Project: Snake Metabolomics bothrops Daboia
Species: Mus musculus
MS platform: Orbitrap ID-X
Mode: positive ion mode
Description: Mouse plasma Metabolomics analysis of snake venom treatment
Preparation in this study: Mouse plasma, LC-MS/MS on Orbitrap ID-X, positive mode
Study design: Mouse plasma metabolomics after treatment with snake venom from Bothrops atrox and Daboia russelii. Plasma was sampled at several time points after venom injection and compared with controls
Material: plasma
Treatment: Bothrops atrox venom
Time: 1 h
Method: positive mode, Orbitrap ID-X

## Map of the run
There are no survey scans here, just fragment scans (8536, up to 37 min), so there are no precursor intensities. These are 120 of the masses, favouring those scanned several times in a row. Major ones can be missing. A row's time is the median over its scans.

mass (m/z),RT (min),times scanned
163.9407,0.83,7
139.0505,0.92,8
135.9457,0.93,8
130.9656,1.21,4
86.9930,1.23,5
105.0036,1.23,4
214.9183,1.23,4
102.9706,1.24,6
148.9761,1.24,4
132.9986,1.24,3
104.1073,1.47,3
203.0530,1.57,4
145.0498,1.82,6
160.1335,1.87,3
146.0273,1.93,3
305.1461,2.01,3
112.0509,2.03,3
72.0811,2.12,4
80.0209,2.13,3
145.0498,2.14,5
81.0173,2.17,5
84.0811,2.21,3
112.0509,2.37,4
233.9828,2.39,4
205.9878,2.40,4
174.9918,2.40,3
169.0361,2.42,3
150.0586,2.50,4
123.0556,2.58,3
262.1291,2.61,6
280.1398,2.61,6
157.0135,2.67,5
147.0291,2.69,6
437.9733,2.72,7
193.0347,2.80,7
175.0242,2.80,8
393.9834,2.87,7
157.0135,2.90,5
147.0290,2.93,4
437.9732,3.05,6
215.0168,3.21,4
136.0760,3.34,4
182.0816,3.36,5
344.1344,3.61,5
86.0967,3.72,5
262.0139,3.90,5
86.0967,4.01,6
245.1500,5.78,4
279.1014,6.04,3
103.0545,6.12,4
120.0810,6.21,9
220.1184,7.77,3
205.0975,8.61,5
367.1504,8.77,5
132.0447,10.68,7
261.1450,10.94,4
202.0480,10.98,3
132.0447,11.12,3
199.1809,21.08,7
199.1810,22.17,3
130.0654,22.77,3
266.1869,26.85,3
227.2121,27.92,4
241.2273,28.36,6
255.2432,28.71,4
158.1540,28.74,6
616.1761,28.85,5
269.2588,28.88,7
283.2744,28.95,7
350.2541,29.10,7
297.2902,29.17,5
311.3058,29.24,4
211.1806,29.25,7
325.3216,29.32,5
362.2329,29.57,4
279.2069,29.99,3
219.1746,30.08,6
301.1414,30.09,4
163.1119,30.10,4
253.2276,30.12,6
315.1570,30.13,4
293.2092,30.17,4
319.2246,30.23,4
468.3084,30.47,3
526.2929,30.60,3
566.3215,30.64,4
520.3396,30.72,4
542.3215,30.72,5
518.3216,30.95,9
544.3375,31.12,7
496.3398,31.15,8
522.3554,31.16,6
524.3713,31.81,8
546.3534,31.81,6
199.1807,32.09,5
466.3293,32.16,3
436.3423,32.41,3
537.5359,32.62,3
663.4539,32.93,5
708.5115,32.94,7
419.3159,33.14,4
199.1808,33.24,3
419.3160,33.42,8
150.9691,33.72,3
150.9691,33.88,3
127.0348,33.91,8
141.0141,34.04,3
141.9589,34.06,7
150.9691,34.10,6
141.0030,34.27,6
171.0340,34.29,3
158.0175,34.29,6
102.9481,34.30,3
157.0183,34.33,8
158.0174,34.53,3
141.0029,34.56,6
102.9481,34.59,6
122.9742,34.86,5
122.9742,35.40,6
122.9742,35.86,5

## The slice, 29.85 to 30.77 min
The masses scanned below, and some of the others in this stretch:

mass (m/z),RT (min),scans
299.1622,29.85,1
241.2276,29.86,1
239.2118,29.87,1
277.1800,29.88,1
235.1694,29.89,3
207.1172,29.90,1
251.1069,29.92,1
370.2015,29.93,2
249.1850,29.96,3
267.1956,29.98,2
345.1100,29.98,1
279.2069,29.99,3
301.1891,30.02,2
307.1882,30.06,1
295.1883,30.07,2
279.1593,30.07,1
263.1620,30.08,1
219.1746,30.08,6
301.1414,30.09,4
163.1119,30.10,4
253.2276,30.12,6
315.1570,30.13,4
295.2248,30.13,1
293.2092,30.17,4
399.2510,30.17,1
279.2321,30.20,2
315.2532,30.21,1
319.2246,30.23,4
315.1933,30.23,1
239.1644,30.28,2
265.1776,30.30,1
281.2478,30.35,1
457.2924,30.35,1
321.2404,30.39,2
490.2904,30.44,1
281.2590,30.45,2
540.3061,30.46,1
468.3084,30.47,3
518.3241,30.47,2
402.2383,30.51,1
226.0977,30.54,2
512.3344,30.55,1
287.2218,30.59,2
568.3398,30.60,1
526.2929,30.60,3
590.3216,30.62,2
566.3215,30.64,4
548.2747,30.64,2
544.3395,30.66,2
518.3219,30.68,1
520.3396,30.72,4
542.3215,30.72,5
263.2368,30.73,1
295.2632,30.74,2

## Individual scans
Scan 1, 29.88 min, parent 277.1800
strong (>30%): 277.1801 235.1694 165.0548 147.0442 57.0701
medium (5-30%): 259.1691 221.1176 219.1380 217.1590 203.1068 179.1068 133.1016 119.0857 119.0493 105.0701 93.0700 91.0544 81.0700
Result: Ion formula C17H25O3+; adduct and structure open.
Fragment ions:
- m/z 57.0701 C4H9+
- m/z 81.0700 C6H9+
- m/z 91.0544 C7H7+
- m/z 93.0700 C7H9+
- m/z 105.0701 C8H9+
- m/z 119.0493 C8H7O+
- m/z 119.0857 C9H11+
- m/z 133.1016 C10H13+
- m/z 147.0442 C9H7O2+
- m/z 165.0548 C9H9O3+
- m/z 179.1068 C11H15O2+ (C6H10O lost)
- m/z 203.1068 C13H15O2+ (C4H10O lost)
- m/z 217.1590 C15H21O+ (C2H4O2 lost)
- m/z 219.1380 C14H19O2+ (C3H6O lost)
- m/z 221.1176 C13H17O3+ (C4H8 lost)
- m/z 235.1694 C15H23O2+ (C2H2O lost)
- m/z 259.1691 C17H23O2+ (H2O lost)
- m/z 277.1801 precursor

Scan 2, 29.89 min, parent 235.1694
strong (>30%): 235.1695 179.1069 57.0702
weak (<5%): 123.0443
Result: Ion formula C15H23O2+; adduct and structure open.
Fragment ions:
- m/z 57.0702 C4H9+
- m/z 123.0443 C7H7O2+
- m/z 179.1069 C11H15O2+ (C4H8 lost)
- m/z 235.1695 precursor

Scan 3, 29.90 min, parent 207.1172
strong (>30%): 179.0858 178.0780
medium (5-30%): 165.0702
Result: Ion formula C16H15+; adduct and structure open.
Fragment ions:
- m/z 165.0702 C13H9+ (C3H6 lost)
- m/z 178.0780 C14H10+•
- m/z 179.0858 C14H11+ (C2H4 lost)

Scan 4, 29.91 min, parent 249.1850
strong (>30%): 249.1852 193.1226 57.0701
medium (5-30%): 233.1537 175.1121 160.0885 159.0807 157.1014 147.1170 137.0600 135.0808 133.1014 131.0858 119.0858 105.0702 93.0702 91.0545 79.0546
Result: Ion formula C16H25O2+; adduct and structure open.
Fragment ions:
- m/z 57.0701 C4H9+
- m/z 79.0546 C6H7+
- m/z 91.0545 C7H7+
- m/z 93.0702 C7H9+
- m/z 105.0702 C8H9+
- m/z 119.0858 C9H11+
- m/z 131.0858 C10H11+
- m/z 133.1014 C10H13+
- m/z 135.0808 C9H11O+
- m/z 137.0600 C8H9O2+
- m/z 147.1170 C11H15+
- m/z 175.1121 C12H15O+ (C4H10O lost)
- m/z 193.1226 C12H17O2+ (C4H8 lost)
- m/z 233.1537 C15H21O2+ (CH4 lost)
- m/z 249.1852 precursor

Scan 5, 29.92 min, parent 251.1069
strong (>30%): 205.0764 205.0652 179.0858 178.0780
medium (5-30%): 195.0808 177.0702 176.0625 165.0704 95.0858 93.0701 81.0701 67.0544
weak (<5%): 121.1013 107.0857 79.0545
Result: C17H15O2+; most likely C17H14O2 as [M+H]+. No structure assigned.
Fragment ions:
- m/z 67.0544 C5H7+
- m/z 79.0545 C6H7+
- m/z 81.0701 C6H9+
- m/z 93.0701 C7H9+
- m/z 165.0704 C13H9+ (C4H6O2 lost)
- m/z 176.0625 C14H8+•
- m/z 177.0702 C14H9+ (C3H6O2 lost)
- m/z 178.0780 C14H10+•
- m/z 179.0858 C14H11+ (C3H4O2 lost)
- m/z 195.0808 C14H11O+ (C3H4O lost)
- m/z 205.0652 C15H9O+ (C2H6O lost)

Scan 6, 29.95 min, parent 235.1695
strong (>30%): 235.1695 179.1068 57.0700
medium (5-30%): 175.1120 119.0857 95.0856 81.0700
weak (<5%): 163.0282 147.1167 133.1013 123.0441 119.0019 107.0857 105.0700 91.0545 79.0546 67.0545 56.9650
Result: Ion formula C15H23O2+; adduct and structure open.
Fragment ions:
- m/z 57.0700 C4H9+
- m/z 67.0545 C5H7+
- m/z 79.0546 C6H7+
- m/z 81.0700 C6H9+
- m/z 91.0545 C7H7+
- m/z 95.0856 C7H11+
- m/z 105.0700 C8H9+
- m/z 107.0857 C8H11+
- m/z 119.0857 C9H11+
- m/z 123.0441 C7H7O2+
- m/z 133.1013 C10H13+
- m/z 147.1167 C11H15+ (C4H8O2 lost)
- m/z 175.1120 C12H15O+ (C3H8O lost)
- m/z 179.1068 C11H15O2+ (C4H8 lost)
- m/z 235.1695 precursor

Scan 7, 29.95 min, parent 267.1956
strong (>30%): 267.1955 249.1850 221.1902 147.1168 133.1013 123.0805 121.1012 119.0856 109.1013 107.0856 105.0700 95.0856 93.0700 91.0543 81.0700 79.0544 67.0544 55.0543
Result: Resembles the [M+H-2H2O]+ spectrum of FA 18:2;O3 (m/z 293.2111); the precursor differs by -C2H2. That gives C16H27O3+. The link is tentative.
Fragment ions:
- m/z 55.0543 C4H7+
- m/z 67.0544 C5H7+
- m/z 79.0544 C6H7+
- m/z 81.0700 C6H9+
- m/z 91.0543 C7H7+
- m/z 93.0700 C7H9+
- m/z 95.0856 C7H11+
- m/z 105.0700 C8H9+
- m/z 107.0856 C8H11+
- m/z 109.1013 C8H13+
- m/z 119.0856 C9H11+
- m/z 121.1012 C9H13+
- m/z 123.0805 C8H11O+
- m/z 133.1013 C10H13+
- m/z 147.1168 C11H15+
- m/z 221.1902 C15H25O+ (CH2O2 lost)
- m/z 249.1850 C16H25O2+ (H2O lost)
- m/z 267.1955 precursor

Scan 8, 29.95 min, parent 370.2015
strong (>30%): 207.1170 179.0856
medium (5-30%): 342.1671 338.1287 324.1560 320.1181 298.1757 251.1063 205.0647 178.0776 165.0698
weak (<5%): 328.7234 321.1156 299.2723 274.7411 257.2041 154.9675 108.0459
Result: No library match. Candidate ion formulas, none certain: C22H28NO4+, score 0.76. Under C22H28NO4+: fragment formulas: 251.1063 C17H15O2+, 207.1170 C16H15+, 179.0856 C14H11+, 165.0698 C13H9+.

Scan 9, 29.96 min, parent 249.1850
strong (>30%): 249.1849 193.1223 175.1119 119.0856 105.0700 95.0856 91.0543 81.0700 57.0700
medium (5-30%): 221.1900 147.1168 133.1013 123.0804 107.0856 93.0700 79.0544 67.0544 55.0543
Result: Ion formula C16H25O2+; adduct and structure open.
Fragment ions:
- m/z 55.0543 C4H7+
- m/z 57.0700 C4H9+
- m/z 67.0544 C5H7+
- m/z 79.0544 C6H7+
- m/z 81.0700 C6H9+
- m/z 91.0543 C7H7+
- m/z 93.0700 C7H9+
- m/z 95.0856 C7H11+
- m/z 105.0700 C8H9+
- m/z 107.0856 C8H11+
- m/z 119.0856 C9H11+
- m/z 123.0804 C8H11O+
- m/z 133.1013 C10H13+
- m/z 147.1168 C11H15+
- m/z 175.1119 C12H15O+ (C4H10O lost)
- m/z 193.1223 C12H17O2+ (C4H8 lost)
- m/z 221.1900 C15H25O+ (CO lost)
- m/z 249.1849 precursor

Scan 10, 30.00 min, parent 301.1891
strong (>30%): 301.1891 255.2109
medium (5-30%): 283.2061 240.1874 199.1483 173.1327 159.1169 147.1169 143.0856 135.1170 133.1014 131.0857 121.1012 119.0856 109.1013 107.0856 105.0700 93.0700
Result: C16H26N2NaO2+; most likely C16H26N2O2 as [M+Na]+. No structure assigned. Likely class: Benzene and substituted derivatives. This ion alone may not settle the call.
Fragment ions:
- m/z 93.0700 C7H9+
- m/z 105.0700 C8H9+
- m/z 107.0856 C8H11+
- m/z 109.1013 C8H13+
- m/z 119.0856 C9H11+
- m/z 121.1012 C9H13+
- m/z 131.0857 C10H11+
- m/z 133.1014 C10H13+
- m/z 135.1170 C10H15+
- m/z 143.0856 C11H11+
- m/z 147.1169 C11H15+
- m/z 159.1169 C12H15+
- m/z 173.1327 C13H17+
- m/z 199.1483 C15H19+
- m/z 301.1891 precursor

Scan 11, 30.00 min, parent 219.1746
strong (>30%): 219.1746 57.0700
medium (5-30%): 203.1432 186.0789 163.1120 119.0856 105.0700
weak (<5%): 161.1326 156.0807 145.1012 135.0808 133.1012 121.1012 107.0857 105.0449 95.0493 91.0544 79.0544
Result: Ion formula C15H23O+; adduct and structure open. Likely class: Benzene and substituted derivatives. May be an in-source fragment.
Fragment ions:
- m/z 57.0700 C4H9+
- m/z 79.0544 C6H7+
- m/z 91.0544 C7H7+
- m/z 95.0493 C6H7O+
- m/z 105.0700 C8H9+
- m/z 107.0857 C8H11+
- m/z 119.0856 C9H11+
- m/z 121.1012 C9H13+ (C6H10O lost)
- m/z 133.1012 C10H13+ (C5H10O lost)
- m/z 135.0808 C9H11O+ (C6H12 lost)
- m/z 145.1012 C11H13+ (C4H10O lost)
- m/z 161.1326 C12H17+ (C3H6O lost)
- m/z 163.1120 C11H15O+ (C4H8 lost)
- m/z 203.1432 C14H19O+ (CH4 lost)
- m/z 219.1746 precursor

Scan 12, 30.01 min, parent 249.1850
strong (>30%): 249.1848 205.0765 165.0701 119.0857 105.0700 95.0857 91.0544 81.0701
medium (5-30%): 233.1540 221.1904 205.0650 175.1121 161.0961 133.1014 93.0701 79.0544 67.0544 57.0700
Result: Ion formula C16H25O2+; adduct and structure open.
Fragment ions:
- m/z 57.0700 C4H9+
- m/z 67.0544 C5H7+
- m/z 79.0544 C6H7+
- m/z 81.0701 C6H9+
- m/z 91.0544 C7H7+
- m/z 93.0701 C7H9+
- m/z 95.0857 C7H11+
- m/z 105.0700 C8H9+
- m/z 119.0857 C9H11+
- m/z 133.1014 C10H13+
- m/z 161.0961 C11H13O+ (C5H12O lost)
- m/z 175.1121 C12H15O+ (C4H10O lost)
- m/z 221.1904 C15H25O+ (CO lost)
- m/z 233.1540 C15H21O2+ (CH4 lost)
- m/z 249.1848 precursor

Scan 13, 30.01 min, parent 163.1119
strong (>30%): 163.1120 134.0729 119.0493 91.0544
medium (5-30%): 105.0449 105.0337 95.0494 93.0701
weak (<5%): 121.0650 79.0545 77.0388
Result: Ion formula C11H15O+; adduct and structure open.
Chance of each structure for C11H14O [M+H]+:
- 1-(4-propylphenyl)ethanone, CCCc1ccc(C(C)=O)cc1 (0.29)
- something else (0.71)
Fragment ions:
- m/z 77.0388 C6H5+ (C5H10O lost)
- m/z 79.0545 C6H7+ (C5H8O lost)
- m/z 91.0544 C7H7+ (C4H8O lost)
- m/z 93.0701 C7H9+ (C4H6O lost)
- m/z 95.0494 C6H7O+ (C5H8 lost)
- m/z 105.0337 C7H5O+ (C4H10 lost)
- m/z 119.0493 C8H7O+ (C3H8 lost)
- m/z 121.0650 C8H9O+ (C3H6 lost)
- m/z 134.0729 C9H10O+•
- m/z 163.1120 precursor

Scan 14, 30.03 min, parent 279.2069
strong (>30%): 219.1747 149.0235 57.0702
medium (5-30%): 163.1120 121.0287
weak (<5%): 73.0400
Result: Elutes with scan 10, and together they fit one molecule, C16H26N2O2, as [M+Na]+ there and [M+H]+ here. The ion is then C16H27N2O2+.
Chance of each structure for C16H26N2O2 [M+H]+:
- CN(Cc1cc(C(C)(C)C)c(O)c(C(C)(C)C)c1)N=O (in silico) (0.18)
- (3,5-ditert-butyl-4-hydroxyphenyl)methylurea, CC(C)(C)c1cc(CNC(N)=O)cc(C(C)(C)C)c1O (0.13)
- something else (0.69)
Fragment ions:
- m/z 57.0702 C4H9+
- m/z 73.0400 C2H5N2O+
- m/z 121.0287 C7H5O2+
- m/z 163.1120 C11H15O+
- m/z 219.1747 C15H23O+ (CH4N2O lost)

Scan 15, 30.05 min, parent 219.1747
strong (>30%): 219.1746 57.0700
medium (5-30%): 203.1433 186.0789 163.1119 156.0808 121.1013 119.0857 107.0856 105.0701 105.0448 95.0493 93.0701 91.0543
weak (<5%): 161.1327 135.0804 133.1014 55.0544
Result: Ion formula C15H23O+; adduct and structure open. May be an in-source fragment.
Fragment ions:
- m/z 55.0544 C4H7+
- m/z 57.0700 C4H9+
- m/z 91.0543 C7H7+
- m/z 93.0701 C7H9+
- m/z 95.0493 C6H7O+
- m/z 105.0701 C8H9+
- m/z 107.0856 C8H11+
- m/z 119.0857 C9H11+
- m/z 121.1013 C9H13+ (C6H10O lost)
- m/z 133.1014 C10H13+ (C5H10O lost)
- m/z 135.0804 C9H11O+ (C6H12 lost)
- m/z 161.1327 C12H17+ (C3H6O lost)
- m/z 163.1119 C11H15O+ (C4H8 lost)
- m/z 203.1433 C14H19O+ (CH4 lost)
- m/z 219.1746 precursor

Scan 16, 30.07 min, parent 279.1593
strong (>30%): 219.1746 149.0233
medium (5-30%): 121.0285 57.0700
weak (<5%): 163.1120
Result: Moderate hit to Dibutyl phthalate, CCCCOC(=O)c1ccccc1C(=O)OCCCC; C16H22O4 as [M+H]+. The formula is firmer than the structure. Alternative with the same formula: O=C1CCC2(CC1)OOC1(O2)C2CC3CC(C2)CC1C3. Class: Benzenoids / Benzene and substituted derivatives.
Fragment ions:
- m/z 57.0700 C4H9+
- m/z 121.0285 C7H5O2+
- m/z 149.0233 C8H5O3+

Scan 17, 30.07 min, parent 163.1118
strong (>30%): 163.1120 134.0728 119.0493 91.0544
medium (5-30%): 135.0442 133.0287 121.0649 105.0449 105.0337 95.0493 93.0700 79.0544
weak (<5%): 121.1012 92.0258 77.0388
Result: Ion formula C11H15O+; adduct and structure open.
Chance of each structure for C11H14O [M+H]+:
- 1-(4-propylphenyl)ethanone, CCCc1ccc(C(C)=O)cc1 (0.29)
- something else (0.71)
Fragment ions:
- m/z 77.0388 C6H5+ (C5H10O lost)
- m/z 79.0544 C6H7+ (C5H8O lost)
- m/z 91.0544 C7H7+ (C4H8O lost)
- m/z 93.0700 C7H9+ (C4H6O lost)
- m/z 95.0493 C6H7O+ (C5H8 lost)
- m/z 105.0337 C7H5O+ (C4H10 lost)
- m/z 119.0493 C8H7O+ (C3H8 lost)
- m/z 121.0649 C8H9O+ (C3H6 lost)
- m/z 121.1012 C9H13+ (C2H2O lost)
- m/z 134.0728 C9H10O+•
- m/z 163.1120 precursor

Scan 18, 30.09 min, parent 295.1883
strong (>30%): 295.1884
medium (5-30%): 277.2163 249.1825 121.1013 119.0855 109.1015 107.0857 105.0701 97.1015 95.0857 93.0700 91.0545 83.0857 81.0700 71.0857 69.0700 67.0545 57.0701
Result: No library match. Candidate ion formulas, none certain: C12H27N2O6+, score 0.24. Losses from the precursor: CH2O2 to 249.1825.

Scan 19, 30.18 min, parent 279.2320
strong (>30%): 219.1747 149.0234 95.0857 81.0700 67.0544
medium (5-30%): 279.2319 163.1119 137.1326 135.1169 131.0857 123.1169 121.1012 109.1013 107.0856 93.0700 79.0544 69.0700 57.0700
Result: Ion formula C18H31O2+; adduct and structure open. Likely class: Fatty Acyls.
Fragment ions:
- m/z 57.0700 C4H9+
- m/z 67.0544 C5H7+
- m/z 69.0700 C5H9+
- m/z 79.0544 C6H7+
- m/z 81.0700 C6H9+
- m/z 93.0700 C7H9+
- m/z 95.0857 C7H11+
- m/z 107.0856 C8H11+
- m/z 109.1013 C8H13+
- m/z 121.1012 C9H13+
- m/z 123.1169 C9H15+
- m/z 131.0857 C10H11+
- m/z 135.1169 C10H15+
- m/z 137.1326 C10H17+
- m/z 163.1119 C11H15O+
- m/z 219.1747 C15H23O+ (C3H8O lost)
- m/z 279.2319 precursor

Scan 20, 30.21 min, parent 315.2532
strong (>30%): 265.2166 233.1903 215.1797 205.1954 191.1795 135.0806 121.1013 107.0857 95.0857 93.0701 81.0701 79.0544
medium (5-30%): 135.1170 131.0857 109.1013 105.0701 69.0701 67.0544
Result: C18H35O4+; most likely C18H34O4 as [M+H]+. No structure assigned.
Fragment ions:
- m/z 67.0544 C5H7+
- m/z 69.0701 C5H9+
- m/z 79.0544 C6H7+
- m/z 81.0701 C6H9+
- m/z 93.0701 C7H9+
- m/z 95.0857 C7H11+
- m/z 105.0701 C8H9+
- m/z 107.0857 C8H11+
- m/z 109.1013 C8H13+
- m/z 121.1013 C9H13+
- m/z 131.0857 C10H11+
- m/z 135.0806 C9H11O+
- m/z 135.1170 C10H15+
- m/z 205.1954 C15H25+
- m/z 215.1797 C16H23+
- m/z 233.1903 C16H25O+
- m/z 265.2166 C17H29O2+

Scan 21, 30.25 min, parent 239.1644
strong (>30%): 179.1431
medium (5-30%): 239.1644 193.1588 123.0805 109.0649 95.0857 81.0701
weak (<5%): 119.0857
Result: C14H23O3+; most likely C14H22O3 as [M+H]+. No structure assigned.
Fragment ions:
- m/z 81.0701 C6H9+
- m/z 95.0857 C7H11+
- m/z 109.0649 C7H9O+
- m/z 119.0857 C9H11+
- m/z 123.0805 C8H11O+
- m/z 179.1431 C12H19O+ (C2H4O2 lost)
- m/z 193.1588 C13H21O+ (CH2O2 lost)
- m/z 239.1644 precursor

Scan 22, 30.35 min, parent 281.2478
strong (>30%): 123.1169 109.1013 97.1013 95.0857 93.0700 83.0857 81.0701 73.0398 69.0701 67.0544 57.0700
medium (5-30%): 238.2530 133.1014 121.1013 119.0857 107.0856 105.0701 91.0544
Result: Ion formula C18H33O2+; adduct and structure open. Likely class: Fatty Acyls.
Fragment ions:
- m/z 57.0700 C4H9+
- m/z 67.0544 C5H7+
- m/z 69.0701 C5H9+
- m/z 81.0701 C6H9+
- m/z 83.0857 C6H11+
- m/z 91.0544 C7H7+
- m/z 93.0700 C7H9+
- m/z 95.0857 C7H11+
- m/z 97.1013 C7H13+
- m/z 105.0701 C8H9+
- m/z 107.0856 C8H11+
- m/z 109.1013 C8H13+
- m/z 119.0857 C9H11+
- m/z 121.1013 C9H13+
- m/z 123.1169 C9H15+
- m/z 133.1014 C10H13+

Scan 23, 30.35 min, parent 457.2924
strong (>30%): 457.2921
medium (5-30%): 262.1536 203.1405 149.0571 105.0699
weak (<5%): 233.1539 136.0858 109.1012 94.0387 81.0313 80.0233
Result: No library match. Candidate ion formulas, none certain: C26H42NaO5+, score 0.12.

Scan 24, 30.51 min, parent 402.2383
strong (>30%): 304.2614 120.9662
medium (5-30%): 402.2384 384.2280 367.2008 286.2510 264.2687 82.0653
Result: Likely the lipid SPBP 18:1;O2 (C18H38NO5P, [M+Na]+).

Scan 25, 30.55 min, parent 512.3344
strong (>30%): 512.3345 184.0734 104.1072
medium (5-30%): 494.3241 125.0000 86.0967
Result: A weak lead: LPC 16:0;O, C24H50NO8P, [M+H]+.
Fragment ions:
- m/z 86.0967 C5H12N+
- m/z 104.1072 C5H14NO+
- m/z 125.0000 C2H6O4P+
- m/z 184.0734 C5H15NO4P+
- m/z 494.3241 C24H49NO7P+ (H2O lost)
- m/z 512.3345 precursor

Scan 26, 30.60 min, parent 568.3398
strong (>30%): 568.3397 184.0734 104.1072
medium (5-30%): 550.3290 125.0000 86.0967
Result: lysophosphatidylcholine; LPC 22:6; C30H50NO7P; [M+H]+.
Fragment ions:
- m/z 86.0967 C5H12N+
- m/z 104.1072 C5H14NO+
- m/z 125.0000 C2H6O4P+
- m/z 184.0734 C5H15NO4P+
- m/z 550.3290 C30H49NO6P+ (H2O lost)
- m/z 568.3397 precursor

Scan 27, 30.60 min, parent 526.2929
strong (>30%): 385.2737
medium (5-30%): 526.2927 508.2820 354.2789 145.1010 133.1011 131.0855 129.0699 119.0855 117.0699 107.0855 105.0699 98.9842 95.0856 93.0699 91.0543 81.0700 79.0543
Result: Lipid: LPE 22:6 (C27H44NO7P, [M+H]+).
Fragment ions:
- m/z 79.0543 C6H7+
- m/z 81.0700 C6H9+
- m/z 91.0543 C7H7+
- m/z 93.0699 C7H9+
- m/z 95.0856 C7H11+
- m/z 98.9842 H4O4P+
- m/z 105.0699 C8H9+
- m/z 107.0855 C8H11+
- m/z 117.0699 C9H9+
- m/z 119.0855 C9H11+
- m/z 129.0699 C10H9+
- m/z 131.0855 C10H11+
- m/z 133.1011 C10H13+
- m/z 145.1010 C11H13+
- m/z 385.2737 C25H37O3+
- m/z 508.2820 C27H43NO6P+ (H2O lost)
- m/z 526.2927 precursor

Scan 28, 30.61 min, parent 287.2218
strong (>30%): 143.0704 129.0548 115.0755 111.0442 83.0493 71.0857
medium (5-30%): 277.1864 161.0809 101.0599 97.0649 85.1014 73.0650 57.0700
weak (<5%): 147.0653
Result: C16H31O4+; most likely C16H30O4 as [M+H]+. No structure assigned. Likely class: Fatty Acyls.
Chance of each structure for C16H30O4 [M+H]+:
- 1-O-methyl 6-O-nonyl hexanedioate, CCCCCCCCCOC(=O)CCCCC(=O)OC (0.33)
- 7-nonoxy-7-oxoheptanoic acid, CCCCCCCCCOC(=O)CCCCCC(=O)O (0.18)
- something else (0.49)
Fragment ions:
- m/z 57.0700 C4H9+
- m/z 71.0857 C5H11+
- m/z 73.0650 C4H9O+
- m/z 83.0493 C5H7O+
- m/z 85.1014 C6H13+
- m/z 97.0649 C6H9O+
- m/z 101.0599 C5H9O2+
- m/z 111.0442 C6H7O2+
- m/z 115.0755 C6H11O2+
- m/z 129.0548 C6H9O3+
- m/z 143.0704 C7H11O3+
- m/z 147.0653 C6H11O4+
- m/z 161.0809 C7H13O4+

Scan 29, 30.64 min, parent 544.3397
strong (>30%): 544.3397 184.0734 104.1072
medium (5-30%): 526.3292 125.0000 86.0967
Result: Level 3: LPC 20:4 | C28H50NO7P | [M+H]+. The chain is known only by its carbons and double bonds.
Fragment ions:
- m/z 86.0967 C5H12N+
- m/z 104.1072 C5H14NO+
- m/z 125.0000 C2H6O4P+
- m/z 184.0734 C5H15NO4P+
- m/z 526.3292 C28H49NO6P+ (H2O lost)
- m/z 544.3397 precursor

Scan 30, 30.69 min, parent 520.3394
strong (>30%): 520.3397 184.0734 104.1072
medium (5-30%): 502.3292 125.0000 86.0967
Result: Level 3: LPC 18:2 | C26H50NO7P | [M+H]+.
Fragment ions:
- m/z 86.0967 C5H12N+
- m/z 104.1072 C5H14NO+
- m/z 125.0000 C2H6O4P+
- m/z 184.0734 C5H15NO4P+
- m/z 502.3292 C26H49NO6P+ (H2O lost)
- m/z 520.3397 precursor

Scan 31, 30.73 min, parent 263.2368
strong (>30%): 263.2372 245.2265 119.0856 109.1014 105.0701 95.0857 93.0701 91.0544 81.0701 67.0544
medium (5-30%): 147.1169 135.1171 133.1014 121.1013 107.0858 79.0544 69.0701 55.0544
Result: Ion formula C18H31O+; adduct and structure open. Likely class: Fatty Acyls.
Fragment ions:
- m/z 55.0544 C4H7+
- m/z 67.0544 C5H7+
- m/z 69.0701 C5H9+
- m/z 79.0544 C6H7+
- m/z 81.0701 C6H9+
- m/z 91.0544 C7H7+
- m/z 93.0701 C7H9+
- m/z 95.0857 C7H11+
- m/z 105.0701 C8H9+
- m/z 107.0858 C8H11+
- m/z 109.1014 C8H13+
- m/z 119.0856 C9H11+
- m/z 121.1013 C9H13+
- m/z 133.1014 C10H13+
- m/z 135.1171 C10H15+
- m/z 147.1169 C11H15+
- m/z 245.2265 C18H29+ (H2O lost)
- m/z 263.2372 precursor

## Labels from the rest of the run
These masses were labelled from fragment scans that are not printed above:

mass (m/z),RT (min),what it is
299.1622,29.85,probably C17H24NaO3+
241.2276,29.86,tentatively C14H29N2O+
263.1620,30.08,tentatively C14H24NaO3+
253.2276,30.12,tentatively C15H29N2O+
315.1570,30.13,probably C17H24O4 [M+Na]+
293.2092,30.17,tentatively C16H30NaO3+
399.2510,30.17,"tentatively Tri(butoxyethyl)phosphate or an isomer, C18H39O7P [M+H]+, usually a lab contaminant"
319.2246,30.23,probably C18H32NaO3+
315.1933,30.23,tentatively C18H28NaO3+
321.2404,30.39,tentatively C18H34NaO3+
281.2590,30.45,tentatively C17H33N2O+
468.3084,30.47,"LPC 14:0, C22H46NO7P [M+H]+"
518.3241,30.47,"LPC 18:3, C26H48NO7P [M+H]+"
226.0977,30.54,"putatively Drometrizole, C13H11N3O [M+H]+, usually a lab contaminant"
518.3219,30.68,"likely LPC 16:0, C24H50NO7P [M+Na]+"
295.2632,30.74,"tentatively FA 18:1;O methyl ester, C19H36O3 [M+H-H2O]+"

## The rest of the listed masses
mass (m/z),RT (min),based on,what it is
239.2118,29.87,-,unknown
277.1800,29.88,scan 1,C17H25O3+
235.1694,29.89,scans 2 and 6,C15H23O2+
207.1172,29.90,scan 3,C16H15+
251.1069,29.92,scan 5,probably C17H14O2 [M+H]+
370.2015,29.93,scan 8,unknown
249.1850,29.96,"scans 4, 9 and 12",C16H25O2+
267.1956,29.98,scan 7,C16H27O3+
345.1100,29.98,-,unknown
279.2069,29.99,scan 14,probably C16H26N2O2 [M+H]+
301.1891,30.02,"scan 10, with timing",probably [M+Na]+ of the molecule that gives 279.2069 (C16H26N2O2)
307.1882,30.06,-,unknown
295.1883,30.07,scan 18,unknown
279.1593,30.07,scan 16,"tentatively Dibutyl phthalate or an isomer, C16H22O4 [M+H]+, usually a lab contaminant"
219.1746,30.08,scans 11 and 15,C15H23O+
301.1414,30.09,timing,"probably [M+Na]+ of the molecule that gives 279.1593 (tentatively Dibutyl phthalate or an isomer), usually a lab contaminant"
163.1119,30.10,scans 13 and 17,C11H15O+
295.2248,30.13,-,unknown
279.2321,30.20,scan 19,C18H31O2+
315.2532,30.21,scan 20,probably C18H34O4 [M+H]+
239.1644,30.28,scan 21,probably C14H22O3 [M+H]+
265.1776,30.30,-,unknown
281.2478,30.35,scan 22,C18H33O2+
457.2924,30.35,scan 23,unknown
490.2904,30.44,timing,probably [M+Na]+ of the molecule that gives 468.3084 (LPC 14:0)
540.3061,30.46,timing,probably [M+Na]+ of the molecule that gives 518.3241 (LPC 18:3)
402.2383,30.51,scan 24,"likely SPBP 18:1;O2, C18H38NO5P [M+Na]+"
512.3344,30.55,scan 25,"tentatively LPC 16:0;O, C24H50NO8P [M+H]+"
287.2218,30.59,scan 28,probably C16H30O4 [M+H]+
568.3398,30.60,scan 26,"LPC 22:6, C30H50NO7P [M+H]+"
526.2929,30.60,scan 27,"LPE 22:6, C27H44NO7P [M+H]+"
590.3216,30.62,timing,probably [M+Na]+ of the molecule that gives 568.3398 (LPC 22:6)
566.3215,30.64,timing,probably [M+Na]+ of the molecule that gives 544.3395 (LPC 20:4)
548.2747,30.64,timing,probably [M+Na]+ of the molecule that gives 526.2929 (LPE 22:6)
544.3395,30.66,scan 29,"LPC 20:4, C28H50NO7P [M+H]+"
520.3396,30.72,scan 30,"LPC 18:2, C26H50NO7P [M+H]+"
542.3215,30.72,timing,probably [M+Na]+ of the molecule that gives 520.3396 (LPC 18:2)
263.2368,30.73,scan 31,C18H31O+

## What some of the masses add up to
- At 29.99 min, 2 masses probably come from one molecule, C16H26N2O2: 279.2069 [M+H]+ and 301.1891 [M+Na]+.
- At 30.07 min, 2 masses probably come from one molecule, tentatively Dibutyl phthalate or an isomer (C16H22O4), usually a lab contaminant: 279.1593 [M+H]+ and 301.1414 [M+Na]+.
- At 30.47 min, 2 masses probably come from one molecule, LPC 14:0 (C22H46NO7P): 468.3084 [M+H]+ and 490.2904 [M+Na]+.
- At 30.47 min, 2 masses probably come from one molecule, LPC 18:3 (C26H48NO7P): 518.3241 [M+H]+ and 540.3061 [M+Na]+.
- At 30.60 min, 2 masses probably come from one molecule, LPC 22:6 (C30H50NO7P): 568.3398 [M+H]+ and 590.3216 [M+Na]+.
- At 30.60 min, 2 masses probably come from one molecule, LPE 22:6 (C27H44NO7P): 526.2929 [M+H]+ and 548.2747 [M+Na]+.
- At 30.66 min, 2 masses probably come from one molecule, LPC 20:4 (C28H50NO7P): 544.3395 [M+H]+ and 566.3215 [M+Na]+.
- At 30.72 min, 2 masses probably come from one molecule, LPC 18:2 (C26H50NO7P): 520.3396 [M+H]+ and 542.3215 [M+Na]+.